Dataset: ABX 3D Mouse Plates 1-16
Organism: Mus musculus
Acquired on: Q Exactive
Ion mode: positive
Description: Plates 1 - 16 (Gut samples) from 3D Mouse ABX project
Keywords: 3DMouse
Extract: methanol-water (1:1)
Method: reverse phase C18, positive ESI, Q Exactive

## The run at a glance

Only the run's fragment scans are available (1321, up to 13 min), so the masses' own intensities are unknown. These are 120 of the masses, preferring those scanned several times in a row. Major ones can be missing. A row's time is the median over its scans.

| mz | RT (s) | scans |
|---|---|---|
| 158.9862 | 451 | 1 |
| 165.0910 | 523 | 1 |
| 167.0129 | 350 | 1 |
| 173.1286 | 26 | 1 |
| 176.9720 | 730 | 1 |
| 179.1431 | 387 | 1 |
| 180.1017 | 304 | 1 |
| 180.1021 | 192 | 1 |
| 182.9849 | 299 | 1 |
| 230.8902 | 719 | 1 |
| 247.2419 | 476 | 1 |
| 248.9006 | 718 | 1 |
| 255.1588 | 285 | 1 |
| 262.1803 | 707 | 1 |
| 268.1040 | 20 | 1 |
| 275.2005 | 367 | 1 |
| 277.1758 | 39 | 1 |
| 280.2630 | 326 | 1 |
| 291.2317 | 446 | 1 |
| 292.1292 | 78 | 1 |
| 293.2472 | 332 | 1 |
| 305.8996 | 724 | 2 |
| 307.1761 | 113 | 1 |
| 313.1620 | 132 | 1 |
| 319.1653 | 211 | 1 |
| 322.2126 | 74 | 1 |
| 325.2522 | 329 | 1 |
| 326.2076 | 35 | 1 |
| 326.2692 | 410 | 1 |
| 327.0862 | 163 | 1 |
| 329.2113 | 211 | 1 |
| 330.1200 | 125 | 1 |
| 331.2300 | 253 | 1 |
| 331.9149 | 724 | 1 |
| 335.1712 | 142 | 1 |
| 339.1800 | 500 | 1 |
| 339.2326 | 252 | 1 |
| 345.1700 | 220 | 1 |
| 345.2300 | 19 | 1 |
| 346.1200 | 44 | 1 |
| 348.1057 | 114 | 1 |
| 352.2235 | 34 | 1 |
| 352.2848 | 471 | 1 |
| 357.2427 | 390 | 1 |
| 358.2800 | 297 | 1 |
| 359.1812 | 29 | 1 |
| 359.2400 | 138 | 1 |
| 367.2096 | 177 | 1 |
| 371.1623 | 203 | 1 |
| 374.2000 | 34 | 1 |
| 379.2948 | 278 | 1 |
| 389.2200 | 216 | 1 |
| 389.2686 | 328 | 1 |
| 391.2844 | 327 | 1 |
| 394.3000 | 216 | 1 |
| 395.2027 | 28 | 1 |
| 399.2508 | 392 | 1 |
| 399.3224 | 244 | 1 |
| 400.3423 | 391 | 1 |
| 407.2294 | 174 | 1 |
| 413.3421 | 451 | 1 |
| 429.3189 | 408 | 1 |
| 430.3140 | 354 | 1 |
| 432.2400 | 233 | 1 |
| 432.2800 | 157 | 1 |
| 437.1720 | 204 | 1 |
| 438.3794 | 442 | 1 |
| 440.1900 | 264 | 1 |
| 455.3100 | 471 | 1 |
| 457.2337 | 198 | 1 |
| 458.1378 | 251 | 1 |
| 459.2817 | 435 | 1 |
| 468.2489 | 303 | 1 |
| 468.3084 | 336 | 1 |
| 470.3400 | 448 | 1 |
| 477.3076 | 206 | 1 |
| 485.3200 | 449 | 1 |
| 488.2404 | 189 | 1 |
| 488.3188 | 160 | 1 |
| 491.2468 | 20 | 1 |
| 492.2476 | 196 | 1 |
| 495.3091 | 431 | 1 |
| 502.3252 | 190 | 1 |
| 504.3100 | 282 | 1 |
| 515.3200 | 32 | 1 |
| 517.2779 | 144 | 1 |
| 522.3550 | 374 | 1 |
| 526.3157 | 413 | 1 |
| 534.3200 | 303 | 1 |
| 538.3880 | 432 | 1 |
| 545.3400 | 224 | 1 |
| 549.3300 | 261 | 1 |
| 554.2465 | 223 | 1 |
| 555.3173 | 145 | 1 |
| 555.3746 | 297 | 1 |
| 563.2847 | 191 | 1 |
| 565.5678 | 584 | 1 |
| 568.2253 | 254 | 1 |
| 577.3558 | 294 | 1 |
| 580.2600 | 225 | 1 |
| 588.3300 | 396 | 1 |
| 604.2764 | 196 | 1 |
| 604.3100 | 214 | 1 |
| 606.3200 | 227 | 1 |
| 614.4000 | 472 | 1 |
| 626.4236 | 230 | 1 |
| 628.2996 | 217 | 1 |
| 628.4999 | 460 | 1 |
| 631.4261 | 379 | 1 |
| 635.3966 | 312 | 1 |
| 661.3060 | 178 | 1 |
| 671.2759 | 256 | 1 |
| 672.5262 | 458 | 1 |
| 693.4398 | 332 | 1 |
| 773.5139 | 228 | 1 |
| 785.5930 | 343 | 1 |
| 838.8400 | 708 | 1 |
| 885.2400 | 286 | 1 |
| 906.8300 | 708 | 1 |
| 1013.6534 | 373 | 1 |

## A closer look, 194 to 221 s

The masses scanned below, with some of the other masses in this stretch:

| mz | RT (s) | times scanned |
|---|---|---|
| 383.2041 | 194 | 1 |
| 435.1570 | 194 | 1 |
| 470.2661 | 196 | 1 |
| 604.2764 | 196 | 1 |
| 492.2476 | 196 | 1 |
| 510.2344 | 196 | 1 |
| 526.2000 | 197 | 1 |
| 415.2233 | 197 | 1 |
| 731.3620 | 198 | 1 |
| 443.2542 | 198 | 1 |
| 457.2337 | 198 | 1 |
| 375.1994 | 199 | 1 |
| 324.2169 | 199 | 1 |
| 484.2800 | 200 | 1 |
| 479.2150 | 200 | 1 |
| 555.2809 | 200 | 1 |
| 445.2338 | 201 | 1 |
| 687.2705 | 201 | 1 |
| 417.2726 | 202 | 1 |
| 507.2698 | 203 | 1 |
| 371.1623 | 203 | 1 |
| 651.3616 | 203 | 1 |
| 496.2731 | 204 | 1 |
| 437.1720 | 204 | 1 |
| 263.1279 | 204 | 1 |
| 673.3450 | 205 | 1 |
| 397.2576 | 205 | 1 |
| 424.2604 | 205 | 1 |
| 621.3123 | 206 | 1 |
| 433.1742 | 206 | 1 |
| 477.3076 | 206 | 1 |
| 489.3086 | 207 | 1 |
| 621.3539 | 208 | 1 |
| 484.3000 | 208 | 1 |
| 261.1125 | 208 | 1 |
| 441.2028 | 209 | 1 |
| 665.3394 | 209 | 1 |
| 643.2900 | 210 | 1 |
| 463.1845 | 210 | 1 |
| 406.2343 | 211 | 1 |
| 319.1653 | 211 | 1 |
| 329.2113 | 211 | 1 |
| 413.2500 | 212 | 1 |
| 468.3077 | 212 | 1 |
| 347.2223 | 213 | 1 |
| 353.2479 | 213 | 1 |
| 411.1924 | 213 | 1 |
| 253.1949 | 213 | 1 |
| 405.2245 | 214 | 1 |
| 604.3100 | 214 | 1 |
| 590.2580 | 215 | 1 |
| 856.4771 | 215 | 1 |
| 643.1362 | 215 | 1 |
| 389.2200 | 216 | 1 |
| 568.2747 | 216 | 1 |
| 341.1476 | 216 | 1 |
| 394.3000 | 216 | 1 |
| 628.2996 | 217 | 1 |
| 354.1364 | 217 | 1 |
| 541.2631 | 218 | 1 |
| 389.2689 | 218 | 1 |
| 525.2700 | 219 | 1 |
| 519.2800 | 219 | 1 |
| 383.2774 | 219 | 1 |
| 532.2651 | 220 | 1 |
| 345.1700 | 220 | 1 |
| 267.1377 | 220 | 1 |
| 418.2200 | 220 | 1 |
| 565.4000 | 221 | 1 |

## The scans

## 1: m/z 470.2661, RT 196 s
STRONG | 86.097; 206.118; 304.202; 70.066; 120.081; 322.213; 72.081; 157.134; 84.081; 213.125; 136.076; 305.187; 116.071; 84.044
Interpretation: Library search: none. Tentative formulas, best first: C26H36N3O5+ 0.10. Small ions: 157.134 C8H17N2O+, 136.076 C8H10NO+, 120.081 C8H10N+, 116.071 C5H10NO2+, 86.097 C5H12N+, 84.081 C5H10N+, 84.044 C4H6NO+, 72.081 C4H10N+, 70.066 C4H8N+. Commonly read as 136.076 (tyrosine immonium), 120.081 (phenylalanine immonium), 86.097 (leucine or isoleucine immonium), though other structures fit.

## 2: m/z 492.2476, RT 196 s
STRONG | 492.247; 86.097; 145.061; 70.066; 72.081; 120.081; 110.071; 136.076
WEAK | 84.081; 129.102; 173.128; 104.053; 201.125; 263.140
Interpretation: Ion formula probably C26H35N3NaO5+. Another ion of the same compound would help confirm this.
Assigned peaks: 70.066: C4H8N+; 72.081: C4H10N+; 84.081: C5H10N+; 86.097: C5H12N+; 110.071: C5H8N3+; 120.081: C8H10N+; 129.102: C6H13N2O+; 136.076: C8H10NO+; 145.061: C5H9N2O3+; 173.128: C8H17N2O2+; 263.140: C14H19N2O3+; 492.247: C26H35N3NaO5+ precursor

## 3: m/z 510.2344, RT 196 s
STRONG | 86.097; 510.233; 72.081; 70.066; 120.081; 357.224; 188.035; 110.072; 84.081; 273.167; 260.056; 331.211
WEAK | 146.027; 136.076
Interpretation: Likely formula C20H41NO10S ([M+Na]+, ion C20H41NNaO10S+). Another ion of the same compound would help confirm this.
Assigned peaks: 70.066: C4H8N+; 72.081: C4H10N+; 84.081: C5H10N+; 86.097: C5H12N+; 120.081: C8H10N+; 136.076: C8H10NO+; 146.027: C5H8NO2S+; 357.224: C17H34NaO6+; 510.233: C20H41NNaO10S+ precursor

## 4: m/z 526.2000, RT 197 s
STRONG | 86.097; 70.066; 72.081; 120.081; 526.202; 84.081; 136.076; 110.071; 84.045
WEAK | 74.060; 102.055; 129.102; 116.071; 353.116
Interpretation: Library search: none. Tentative formulas, best first: C27H32N3O6S+ 0.15; C18H32N5O13+ 0.11. Small ions: 136.076 C8H10NO+, 129.102 C6H13N2O+, 120.081 C8H10N+, 116.071 C5H10NO2+, 110.071 C5H8N3+, 102.055 C4H8NO2+, 86.097 C5H12N+, 84.081 C5H10N+, 84.045 C4H6NO+, 74.060 C3H8NO+, 72.081 C4H10N+, 70.066 C4H8N+. Commonly read as 136.076 (tyrosine immonium), 120.081 (phenylalanine immonium), 86.097 (leucine or isoleucine immonium), though other structures fit.

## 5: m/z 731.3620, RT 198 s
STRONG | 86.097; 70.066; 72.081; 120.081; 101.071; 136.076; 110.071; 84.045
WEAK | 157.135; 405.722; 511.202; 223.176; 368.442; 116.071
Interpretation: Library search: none. No confident formula. Small ions: 136.076 C8H10NO+, 120.081 C8H10N+, 116.071 C5H10NO2+, 110.071 C5H8N3+, 101.071 C4H9N2O+, 86.097 C5H12N+, 84.045 C4H6NO+, 72.081 C4H10N+, 70.066 C4H8N+. Commonly read as 136.076 (tyrosine immonium), 120.081 (phenylalanine immonium), 86.097 (leucine or isoleucine immonium), though other structures fit.

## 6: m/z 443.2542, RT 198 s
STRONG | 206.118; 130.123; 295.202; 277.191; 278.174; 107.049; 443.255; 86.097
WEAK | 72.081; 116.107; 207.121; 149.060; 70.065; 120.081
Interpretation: Likely formula C25H34N2O5 ([M+H]+, ion C25H35N2O5+).
Assigned peaks: 70.065: C4H8N+; 72.081: C4H10N+; 86.097: C5H12N+; 107.049: C7H7O+; 116.107: C6H14NO+; 120.081: C8H10N+; 130.123: C7H16NO+; 149.060: C9H9O2+; 206.118: C12H16NO2+; 277.191: C16H25N2O2+; 278.174: C16H24NO3+; 295.202: C16H27N2O3+; 443.255: C25H35N2O5+ precursor
Possible structures for C25H34N2O5 [M+H]+ (probability): O=C(CCc1ccc(O)cc1)NCCCN(CCCCO)C(=O)CCc1ccc(O)cc1 (in silico): 0.18; something else: 0.82

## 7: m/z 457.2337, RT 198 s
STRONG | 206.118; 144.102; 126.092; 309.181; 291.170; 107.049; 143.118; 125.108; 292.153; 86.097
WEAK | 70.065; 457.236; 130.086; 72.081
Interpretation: Ion formula probably C25H33N2O6+.
Assigned peaks: 70.065: C4H8N+; 72.081: C4H10N+; 86.097: C5H12N+; 107.049: C7H7O+; 125.108: C7H13N2+; 126.092: C7H12NO+; 130.086: C6H12NO2+; 143.118: C7H15N2O+; 144.102: C7H14NO2+; 206.118: C12H16NO2+; 291.170: C16H23N2O3+; 309.181: C16H25N2O4+; 457.236: C25H33N2O6+ precursor
Possible structures for C25H32N2O6 [M+H]+ (probability): O=C(O)CCCN(CCCNC(=O)CCc1ccc(O)cc1)C(=O)CCc1ccc(O)cc1 (in silico): 0.12; something else: 0.88

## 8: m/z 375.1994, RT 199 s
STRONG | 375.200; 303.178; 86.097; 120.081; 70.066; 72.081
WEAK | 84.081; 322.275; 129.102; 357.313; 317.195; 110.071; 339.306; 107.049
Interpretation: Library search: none. No confident formula. Small ions: 120.081 C8H10N+, 110.071 C5H8N3+, 86.097 C5H12N+, 84.081 C5H10N+, 72.081 C4H10N+, 70.066 C4H8N+. Commonly read as 120.081 (phenylalanine immonium), 86.097 (leucine or isoleucine immonium), 70.066 (proline immonium), though other structures fit.

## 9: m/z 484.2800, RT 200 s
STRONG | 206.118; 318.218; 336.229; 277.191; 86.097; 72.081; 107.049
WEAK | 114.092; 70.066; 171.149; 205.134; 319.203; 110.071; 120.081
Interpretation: [M+H]+ of C27H37N3O5; best candidate, uncertain: CC(=O)NCCCCN(CCCNC(=O)CCc1ccc(O)cc1)C(=O)CCc1ccc(O)cc1.
Assigned peaks: 70.066: C4H8N+; 72.081: C4H10N+; 86.097: C5H12N+; 107.049: C7H7O+; 110.071: C5H8N3+; 114.092: C6H12NO+; 120.081: C8H10N+; 171.149: C9H19N2O+; 205.134: C12H17N2O+; 206.118: C12H16NO2+; 277.191: C16H25N2O2+; 318.218: C18H28N3O2+; 319.203: C18H27N2O3+; 336.229: C18H30N3O3+
Possible structures for C27H37N3O5 [M+H]+ (probability): CC(=O)NCCCCN(CCCNC(=O)CCc1ccc(O)cc1)C(=O)CCc1ccc(O)cc1: 0.65; something else: 0.35

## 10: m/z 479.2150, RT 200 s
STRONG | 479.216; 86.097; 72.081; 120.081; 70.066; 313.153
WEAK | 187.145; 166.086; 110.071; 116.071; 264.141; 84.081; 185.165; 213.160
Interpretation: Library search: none. No confident formula. Small ions: 120.081 C8H10N+, 116.071 C5H10NO2+, 110.071 C5H8N3+, 86.097 C5H12N+, 84.081 C5H10N+, 72.081 C4H10N+, 70.066 C4H8N+. Commonly read as 120.081 (phenylalanine immonium), 86.097 (leucine or isoleucine immonium), 70.066 (proline immonium), though other structures fit.

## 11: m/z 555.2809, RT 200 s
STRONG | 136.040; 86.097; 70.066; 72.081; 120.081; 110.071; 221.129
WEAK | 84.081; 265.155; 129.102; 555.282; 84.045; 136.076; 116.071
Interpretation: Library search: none. Tentative formulas, best first: C29H39N4O7+ 0.12. Small ions: 136.076 C8H10NO+, 129.102 C6H13N2O+, 120.081 C8H10N+, 116.071 C5H10NO2+, 110.071 C5H8N3+, 86.097 C5H12N+, 84.081 C5H10N+, 84.045 C4H6NO+, 72.081 C4H10N+, 70.066 C4H8N+. Commonly read as 120.081 (phenylalanine immonium), 86.097 (leucine or isoleucine immonium), 70.066 (proline immonium), though other structures fit.

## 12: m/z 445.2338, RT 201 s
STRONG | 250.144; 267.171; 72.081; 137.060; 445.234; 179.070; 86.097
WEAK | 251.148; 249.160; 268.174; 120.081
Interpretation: [M+H]+ of C24H32N2O6; best candidate, uncertain: JBIR-94, COc1cc(CCC(=O)NCCCCNC(=O)CCc2ccc(O)c(OC)c2)ccc1O. Likely class: Phenols.
Assigned peaks: 72.081: C4H10N+; 86.097: C5H12N+; 137.060: C8H9O2+; 179.070: C10H11O3+; 249.160: C14H21N2O2+; 250.144: C14H20NO3+; 267.171: C14H23N2O3+; 445.234: C24H33N2O6+ precursor
Possible structures for C24H32N2O6 [M+H]+ (probability): JBIR-94, COc1cc(CCC(=O)NCCCCNC(=O)CCc2ccc(O)c(OC)c2)ccc1O: 0.70; something else: 0.30

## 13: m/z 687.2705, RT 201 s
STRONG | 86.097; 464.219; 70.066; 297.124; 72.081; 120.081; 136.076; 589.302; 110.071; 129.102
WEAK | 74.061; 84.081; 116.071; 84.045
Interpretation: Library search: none. No confident formula. Small ions: 136.076 C8H10NO+, 129.102 C6H13N2O+, 120.081 C8H10N+, 116.071 C5H10NO2+, 110.071 C5H8N3+, 86.097 C5H12N+, 84.081 C5H10N+, 84.045 C4H6NO+, 74.061 C3H8NO+, 72.081 C4H10N+, 70.066 C4H8N+. Commonly read as 136.076 (tyrosine immonium), 120.081 (phenylalanine immonium), 110.071 (histidine immonium), though other structures fit.

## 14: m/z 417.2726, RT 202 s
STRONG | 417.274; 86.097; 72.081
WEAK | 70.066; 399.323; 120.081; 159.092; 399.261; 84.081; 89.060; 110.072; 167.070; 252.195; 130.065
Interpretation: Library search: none. Tentative formulas, best first: C22H38N2NaO4+ 0.29. Small ions: 159.092 C10H11N2+, 130.065 C9H8N+, 120.081 C8H10N+, 110.072 C5H8N3+, 89.060 C4H9O2+, 86.097 C5H12N+, 84.081 C5H10N+, 72.081 C4H10N+, 70.066 C4H8N+. Commonly read as 159.092 (tryptophan immonium), 120.081 (phenylalanine immonium), 86.097 (leucine or isoleucine immonium), though other structures fit.

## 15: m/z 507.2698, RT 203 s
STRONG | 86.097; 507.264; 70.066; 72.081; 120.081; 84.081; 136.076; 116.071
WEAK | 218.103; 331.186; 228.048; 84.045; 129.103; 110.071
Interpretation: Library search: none. Tentative formulas, best first: C26H39N2O8+ 0.46. Small ions: 136.076 C8H10NO+, 129.103 C6H13N2O+, 120.081 C8H10N+, 116.071 C5H10NO2+, 110.071 C5H8N3+, 86.097 C5H12N+, 84.081 C5H10N+, 84.045 C4H6NO+, 72.081 C4H10N+, 70.066 C4H8N+. Commonly read as 120.081 (phenylalanine immonium), 86.097 (leucine or isoleucine immonium), 84.081 (lysine or pipecolate immonium), though other structures fit.

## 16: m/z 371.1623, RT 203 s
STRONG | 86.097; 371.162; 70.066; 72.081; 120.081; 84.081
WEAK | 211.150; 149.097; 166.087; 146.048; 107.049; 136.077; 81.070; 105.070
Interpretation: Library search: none. No confident formula. Small ions: 166.087 C9H12NO2+, 136.077 C8H10NO+, 120.081 C8H10N+, 107.049 C7H7O+, 105.070 C8H9+, 86.097 C5H12N+, 84.081 C5H10N+, 81.070 C6H9+, 72.081 C4H10N+, 70.066 C4H8N+. Commonly read as 86.097 (leucine or isoleucine immonium), 70.066 (proline immonium), though other structures fit.

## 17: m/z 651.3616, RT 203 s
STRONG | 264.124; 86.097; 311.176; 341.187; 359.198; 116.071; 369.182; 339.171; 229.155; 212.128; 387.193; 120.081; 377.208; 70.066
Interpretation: Ion formula probably C32H51N4O10+.
Assigned peaks: 70.066: C4H8N+; 86.097: C5H12N+; 116.071: C5H10NO2+; 120.081: C8H10N+; 212.128: C11H18NO3+; 229.155: C11H21N2O3+; 264.124: C14H18NO4+; 311.176: C19H23N2O2+; 339.171: C20H23N2O3+; 341.187: C20H25N2O3+; 359.198: C20H27N2O4+; 369.182: C21H25N2O4+; 377.208: C20H29N2O5+; 387.193: C21H27N2O5+

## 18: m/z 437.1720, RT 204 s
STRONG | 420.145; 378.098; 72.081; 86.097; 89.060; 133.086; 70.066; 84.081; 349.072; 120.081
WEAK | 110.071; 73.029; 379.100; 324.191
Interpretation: Ion formula probably C24H25N2O6+.
Assigned peaks: 70.066: C4H8N+; 72.081: C4H10N+; 73.029: C3H5O2+; 84.081: C5H10N+; 86.097: C5H12N+; 120.081: C8H10N+; 349.072: C20H13O6+ loss of C4H12N2; 378.098: C21H16NO6+ loss of C3H9N; 420.145: C24H22NO6+ loss of NH3

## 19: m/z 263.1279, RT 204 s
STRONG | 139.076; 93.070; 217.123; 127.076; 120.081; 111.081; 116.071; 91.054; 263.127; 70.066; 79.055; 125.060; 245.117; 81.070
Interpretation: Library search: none. No confident formula. Losses from the precursor: H2O to 245.117, CH2O2 to 217.123. Small ions: 127.076 C7H11O2+, 125.060 C7H9O2+, 120.081 C8H10N+, 116.071 C5H10NO2+, 111.081 C7H11O+, 93.070 C7H9+, 91.054 C7H7+, 81.070 C6H9+, 79.055 C6H7+, 70.066 C4H8N+. Commonly read as 120.081 (phenylalanine immonium), 91.054 (benzyl or tropylium), 70.066 (proline immonium), though other structures fit.

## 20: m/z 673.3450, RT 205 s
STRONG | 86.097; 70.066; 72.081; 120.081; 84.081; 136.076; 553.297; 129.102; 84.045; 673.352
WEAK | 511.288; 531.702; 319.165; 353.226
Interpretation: Ion formula probably C32H50N4NaO10+. A better scan would help confirm this.
Assigned peaks: 70.066: C4H8N+; 72.081: C4H10N+; 84.045: C4H6NO+; 84.081: C5H10N+; 86.097: C5H12N+; 120.081: C8H10N+; 129.102: C6H13N2O+; 136.076: C8H10NO+; 553.297: C25H44N3NaO9+•

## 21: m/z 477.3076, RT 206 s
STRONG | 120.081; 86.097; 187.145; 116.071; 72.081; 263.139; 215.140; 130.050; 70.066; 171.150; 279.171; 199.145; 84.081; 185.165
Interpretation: Likely formula C25H40N4O5 ([M+H]+, ion C25H41N4O5+). Likely class: Polypeptides.
Assigned peaks: 70.066: C4H8N+; 72.081: C4H10N+; 84.081: C5H10N+; 86.097: C5H12N+; 116.071: C5H10NO2+; 120.081: C8H10N+; 130.050: C5H8NO3+; 171.150: C9H19N2O+; 185.165: C10H21N2O+; 187.145: C9H19N2O2+; 199.145: C10H19N2O2+; 215.140: C10H19N2O3+; 263.139: C14H19N2O3+; 279.171: C15H23N2O3+

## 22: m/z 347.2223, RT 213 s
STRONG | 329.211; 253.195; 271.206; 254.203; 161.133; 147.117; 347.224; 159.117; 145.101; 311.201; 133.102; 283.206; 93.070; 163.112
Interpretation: Composition C21H31O4+; not identified further. Likely class: Steroids and steroid derivatives.
Assigned peaks: 93.070: C7H9+; 133.102: C10H13+; 145.101: C11H13+; 147.117: C11H15+; 159.117: C12H15+; 161.133: C12H17+; 163.112: C11H15O+; 253.195: C19H25+ loss of C2H6O4; 254.203: C19H26+•; 271.206: C19H27O+ loss of C2H4O3; 283.206: C20H27O+ loss of CH2O2 + H2O; 311.201: C21H27O2+ loss of 2 H2O; 329.211: C21H29O3+ loss of H2O; 347.224: C21H31O4+ precursor

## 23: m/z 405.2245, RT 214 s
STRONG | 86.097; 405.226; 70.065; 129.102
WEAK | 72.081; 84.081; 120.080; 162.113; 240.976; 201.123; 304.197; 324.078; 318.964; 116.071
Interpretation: Ion formula probably C19H29N6O4+. Another ion of the same compound would help confirm this.
Assigned peaks: 70.065: C4H8N+; 72.081: C4H10N+; 84.081: C5H10N+; 86.097: C5H12N+; 116.071: C5H10NO2+; 120.080: C8H10N+; 129.102: C6H13N2O+; 162.113: C7H16NO3+; 201.123: C9H17N2O3+; 405.226: C19H29N6O4+ precursor

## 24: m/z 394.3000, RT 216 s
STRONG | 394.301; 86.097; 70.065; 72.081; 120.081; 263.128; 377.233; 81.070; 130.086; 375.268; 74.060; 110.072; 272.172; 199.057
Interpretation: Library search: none. No confident formula. Small ions: 130.086 C6H12NO2+, 120.081 C8H10N+, 86.097 C5H12N+, 81.070 C6H9+, 74.060 C3H8NO+, 72.081 C4H10N+, 70.065 C4H8N+. Commonly read as 120.081 (phenylalanine immonium), 86.097 (leucine or isoleucine immonium), 70.065 (proline immonium), though other structures fit.

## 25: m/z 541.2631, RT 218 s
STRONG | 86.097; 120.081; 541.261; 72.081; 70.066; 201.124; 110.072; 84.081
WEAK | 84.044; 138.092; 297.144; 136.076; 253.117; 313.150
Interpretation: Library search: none. No confident formula. Small ions: 138.092 C8H12NO+, 136.076 C8H10NO+, 120.081 C8H10N+, 86.097 C5H12N+, 84.081 C5H10N+, 84.044 C4H6NO+, 72.081 C4H10N+, 70.066 C4H8N+. Commonly read as 120.081 (phenylalanine immonium), 86.097 (leucine or isoleucine immonium), 70.066 (proline immonium), though other structures fit.

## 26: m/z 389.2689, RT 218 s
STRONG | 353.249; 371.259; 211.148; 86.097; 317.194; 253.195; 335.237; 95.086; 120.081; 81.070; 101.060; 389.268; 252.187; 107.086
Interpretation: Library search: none. No confident formula. Losses from the precursor: H2O to 371.259, 2 H2O to 353.249, 3 H2O to 335.237. Small ions: 120.081 C8H10N+, 107.086 C8H11+, 101.060 C5H9O2+, 95.086 C7H11+, 86.097 C5H12N+, 81.070 C6H9+. Commonly read as 120.081 (phenylalanine immonium), 86.097 (leucine or isoleucine immonium), though other structures fit.

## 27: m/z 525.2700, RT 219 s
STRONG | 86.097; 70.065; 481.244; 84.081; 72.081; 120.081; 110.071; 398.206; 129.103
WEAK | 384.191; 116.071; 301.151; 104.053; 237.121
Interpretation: Ion formula probably C26H38N4NaO6+.
Assigned peaks: 70.065: C4H8N+; 72.081: C4H10N+; 84.081: C5H10N+; 86.097: C5H12N+; 110.071: C5H8N3+; 116.071: C5H10NO2+; 120.081: C8H10N+; 129.103: C6H13N2O+; 237.121: C10H18N2NaO3+; 301.151: C12H21N4O5+; 398.206: C20H29N3NaO4+

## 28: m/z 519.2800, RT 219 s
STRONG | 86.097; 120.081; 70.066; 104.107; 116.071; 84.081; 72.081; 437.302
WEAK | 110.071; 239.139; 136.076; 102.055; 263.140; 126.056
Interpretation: Likely formula C26H38N4O7 ([M+H]+, ion C26H39N4O7+).
Assigned peaks: 70.066: C4H8N+; 72.081: C4H10N+; 84.081: C5H10N+; 86.097: C5H12N+; 102.055: C4H8NO2+; 104.107: C5H14NO+; 110.071: C5H8N3+; 116.071: C5H10NO2+; 120.081: C8H10N+; 136.076: C8H10NO+; 239.139: C12H19N2O3+; 263.140: C14H19N2O3+
Possible structures for C26H38N4O7 [M+H]+ (probability): CCC(C)C(NC(=O)C(NC(C)=O)C(C)O)C(=O)NC(Cc1ccccc1)C(=O)N1CCCC1C(=O)O (in silico): 0.12; something else: 0.88

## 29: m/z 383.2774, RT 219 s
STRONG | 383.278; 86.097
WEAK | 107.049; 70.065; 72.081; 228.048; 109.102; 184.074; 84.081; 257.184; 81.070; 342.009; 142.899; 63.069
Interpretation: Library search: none. No confident formula. Small ions: 109.102 C8H13+, 107.049 C7H7O+, 86.097 C5H12N+, 84.081 C5H10N+, 81.070 C6H9+, 72.081 C4H10N+, 70.065 C4H8N+. Commonly read as 84.081 (lysine or pipecolate immonium), 70.065 (proline immonium), though other structures fit.

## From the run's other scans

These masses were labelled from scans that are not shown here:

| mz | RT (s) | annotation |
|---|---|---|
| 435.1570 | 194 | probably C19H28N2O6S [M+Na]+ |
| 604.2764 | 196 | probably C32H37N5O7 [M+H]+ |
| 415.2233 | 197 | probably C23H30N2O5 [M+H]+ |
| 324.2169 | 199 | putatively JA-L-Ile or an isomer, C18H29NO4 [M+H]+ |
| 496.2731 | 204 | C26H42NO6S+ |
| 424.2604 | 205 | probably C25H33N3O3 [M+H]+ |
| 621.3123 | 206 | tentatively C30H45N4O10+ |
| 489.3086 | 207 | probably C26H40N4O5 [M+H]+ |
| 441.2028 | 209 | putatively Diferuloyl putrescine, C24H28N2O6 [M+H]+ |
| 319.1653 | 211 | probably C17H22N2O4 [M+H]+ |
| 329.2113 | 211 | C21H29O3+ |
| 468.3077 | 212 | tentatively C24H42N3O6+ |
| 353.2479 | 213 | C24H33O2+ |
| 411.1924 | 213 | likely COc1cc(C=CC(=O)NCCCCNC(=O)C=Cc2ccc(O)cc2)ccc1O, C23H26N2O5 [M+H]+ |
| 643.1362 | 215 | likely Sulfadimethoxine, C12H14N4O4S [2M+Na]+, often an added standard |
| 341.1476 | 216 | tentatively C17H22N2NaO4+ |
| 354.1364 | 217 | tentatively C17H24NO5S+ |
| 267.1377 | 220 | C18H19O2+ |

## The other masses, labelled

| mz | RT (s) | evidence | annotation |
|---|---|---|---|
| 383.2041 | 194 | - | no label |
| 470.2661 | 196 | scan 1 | no label |
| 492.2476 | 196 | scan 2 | tentatively C26H35N3NaO5+ |
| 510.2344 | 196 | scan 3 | probably C20H41NO10S [M+Na]+ |
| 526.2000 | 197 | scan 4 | no label |
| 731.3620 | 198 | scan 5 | no label |
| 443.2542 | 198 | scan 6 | probably C25H34N2O5 [M+H]+ |
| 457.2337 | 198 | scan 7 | tentatively C25H33N2O6+ |
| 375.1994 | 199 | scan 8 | no label |
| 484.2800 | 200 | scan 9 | tentatively CC(=O)NCCCCN(CCCNC(=O)CCc1ccc(O)cc1)C(=O)CCc1ccc(O)cc1, C27H37N3O5 [M+H]+ |
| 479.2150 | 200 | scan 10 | no label |
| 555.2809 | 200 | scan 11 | no label |
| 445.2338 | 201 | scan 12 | tentatively JBIR-94, C24H32N2O6 [M+H]+ |
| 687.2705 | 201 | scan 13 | no label |
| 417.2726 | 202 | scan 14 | no label |
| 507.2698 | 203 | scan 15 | no label |
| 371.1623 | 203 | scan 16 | no label |
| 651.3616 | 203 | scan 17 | tentatively C32H51N4O10+ |
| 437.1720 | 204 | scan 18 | tentatively C24H25N2O6+ |
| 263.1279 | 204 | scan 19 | no label |
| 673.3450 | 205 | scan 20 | tentatively C32H50N4NaO10+ |
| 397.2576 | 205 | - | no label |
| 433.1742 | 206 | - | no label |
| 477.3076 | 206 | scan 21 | probably C25H40N4O5 [M+H]+ |
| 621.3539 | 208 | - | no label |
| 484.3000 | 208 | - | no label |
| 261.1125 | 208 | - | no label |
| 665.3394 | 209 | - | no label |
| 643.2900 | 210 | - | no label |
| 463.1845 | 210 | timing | probably [M+Na]+ of the molecule that gives 441.2028 (putatively Diferuloyl putrescine) |
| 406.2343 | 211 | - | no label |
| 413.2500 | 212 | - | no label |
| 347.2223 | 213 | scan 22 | C21H31O4+ |
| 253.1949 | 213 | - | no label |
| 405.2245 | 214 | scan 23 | tentatively C19H29N6O4+ |
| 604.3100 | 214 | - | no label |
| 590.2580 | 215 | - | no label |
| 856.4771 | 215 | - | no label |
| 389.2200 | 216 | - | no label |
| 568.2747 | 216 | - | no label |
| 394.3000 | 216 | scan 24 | no label |
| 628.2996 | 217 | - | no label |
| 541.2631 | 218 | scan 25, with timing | probably [M+Na]+ of the molecule that gives 519.2800 (C26H38N4O7) |
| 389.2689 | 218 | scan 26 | no label |
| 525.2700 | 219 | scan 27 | tentatively C26H38N4NaO6+ |
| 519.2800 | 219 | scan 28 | probably C26H38N4O7 [M+H]+ |
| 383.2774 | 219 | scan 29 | no label |
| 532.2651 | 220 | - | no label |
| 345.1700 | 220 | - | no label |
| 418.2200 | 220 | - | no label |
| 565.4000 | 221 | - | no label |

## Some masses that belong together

- At 209 s, 2 masses probably come from one molecule, putatively Diferuloyl putrescine (C24H28N2O6): 441.2028 [M+H]+ and 463.1845 [M+Na]+.
- At 219 s, 2 masses probably come from one molecule, C26H38N4O7: 519.2800 [M+H]+ and 541.2631 [M+Na]+.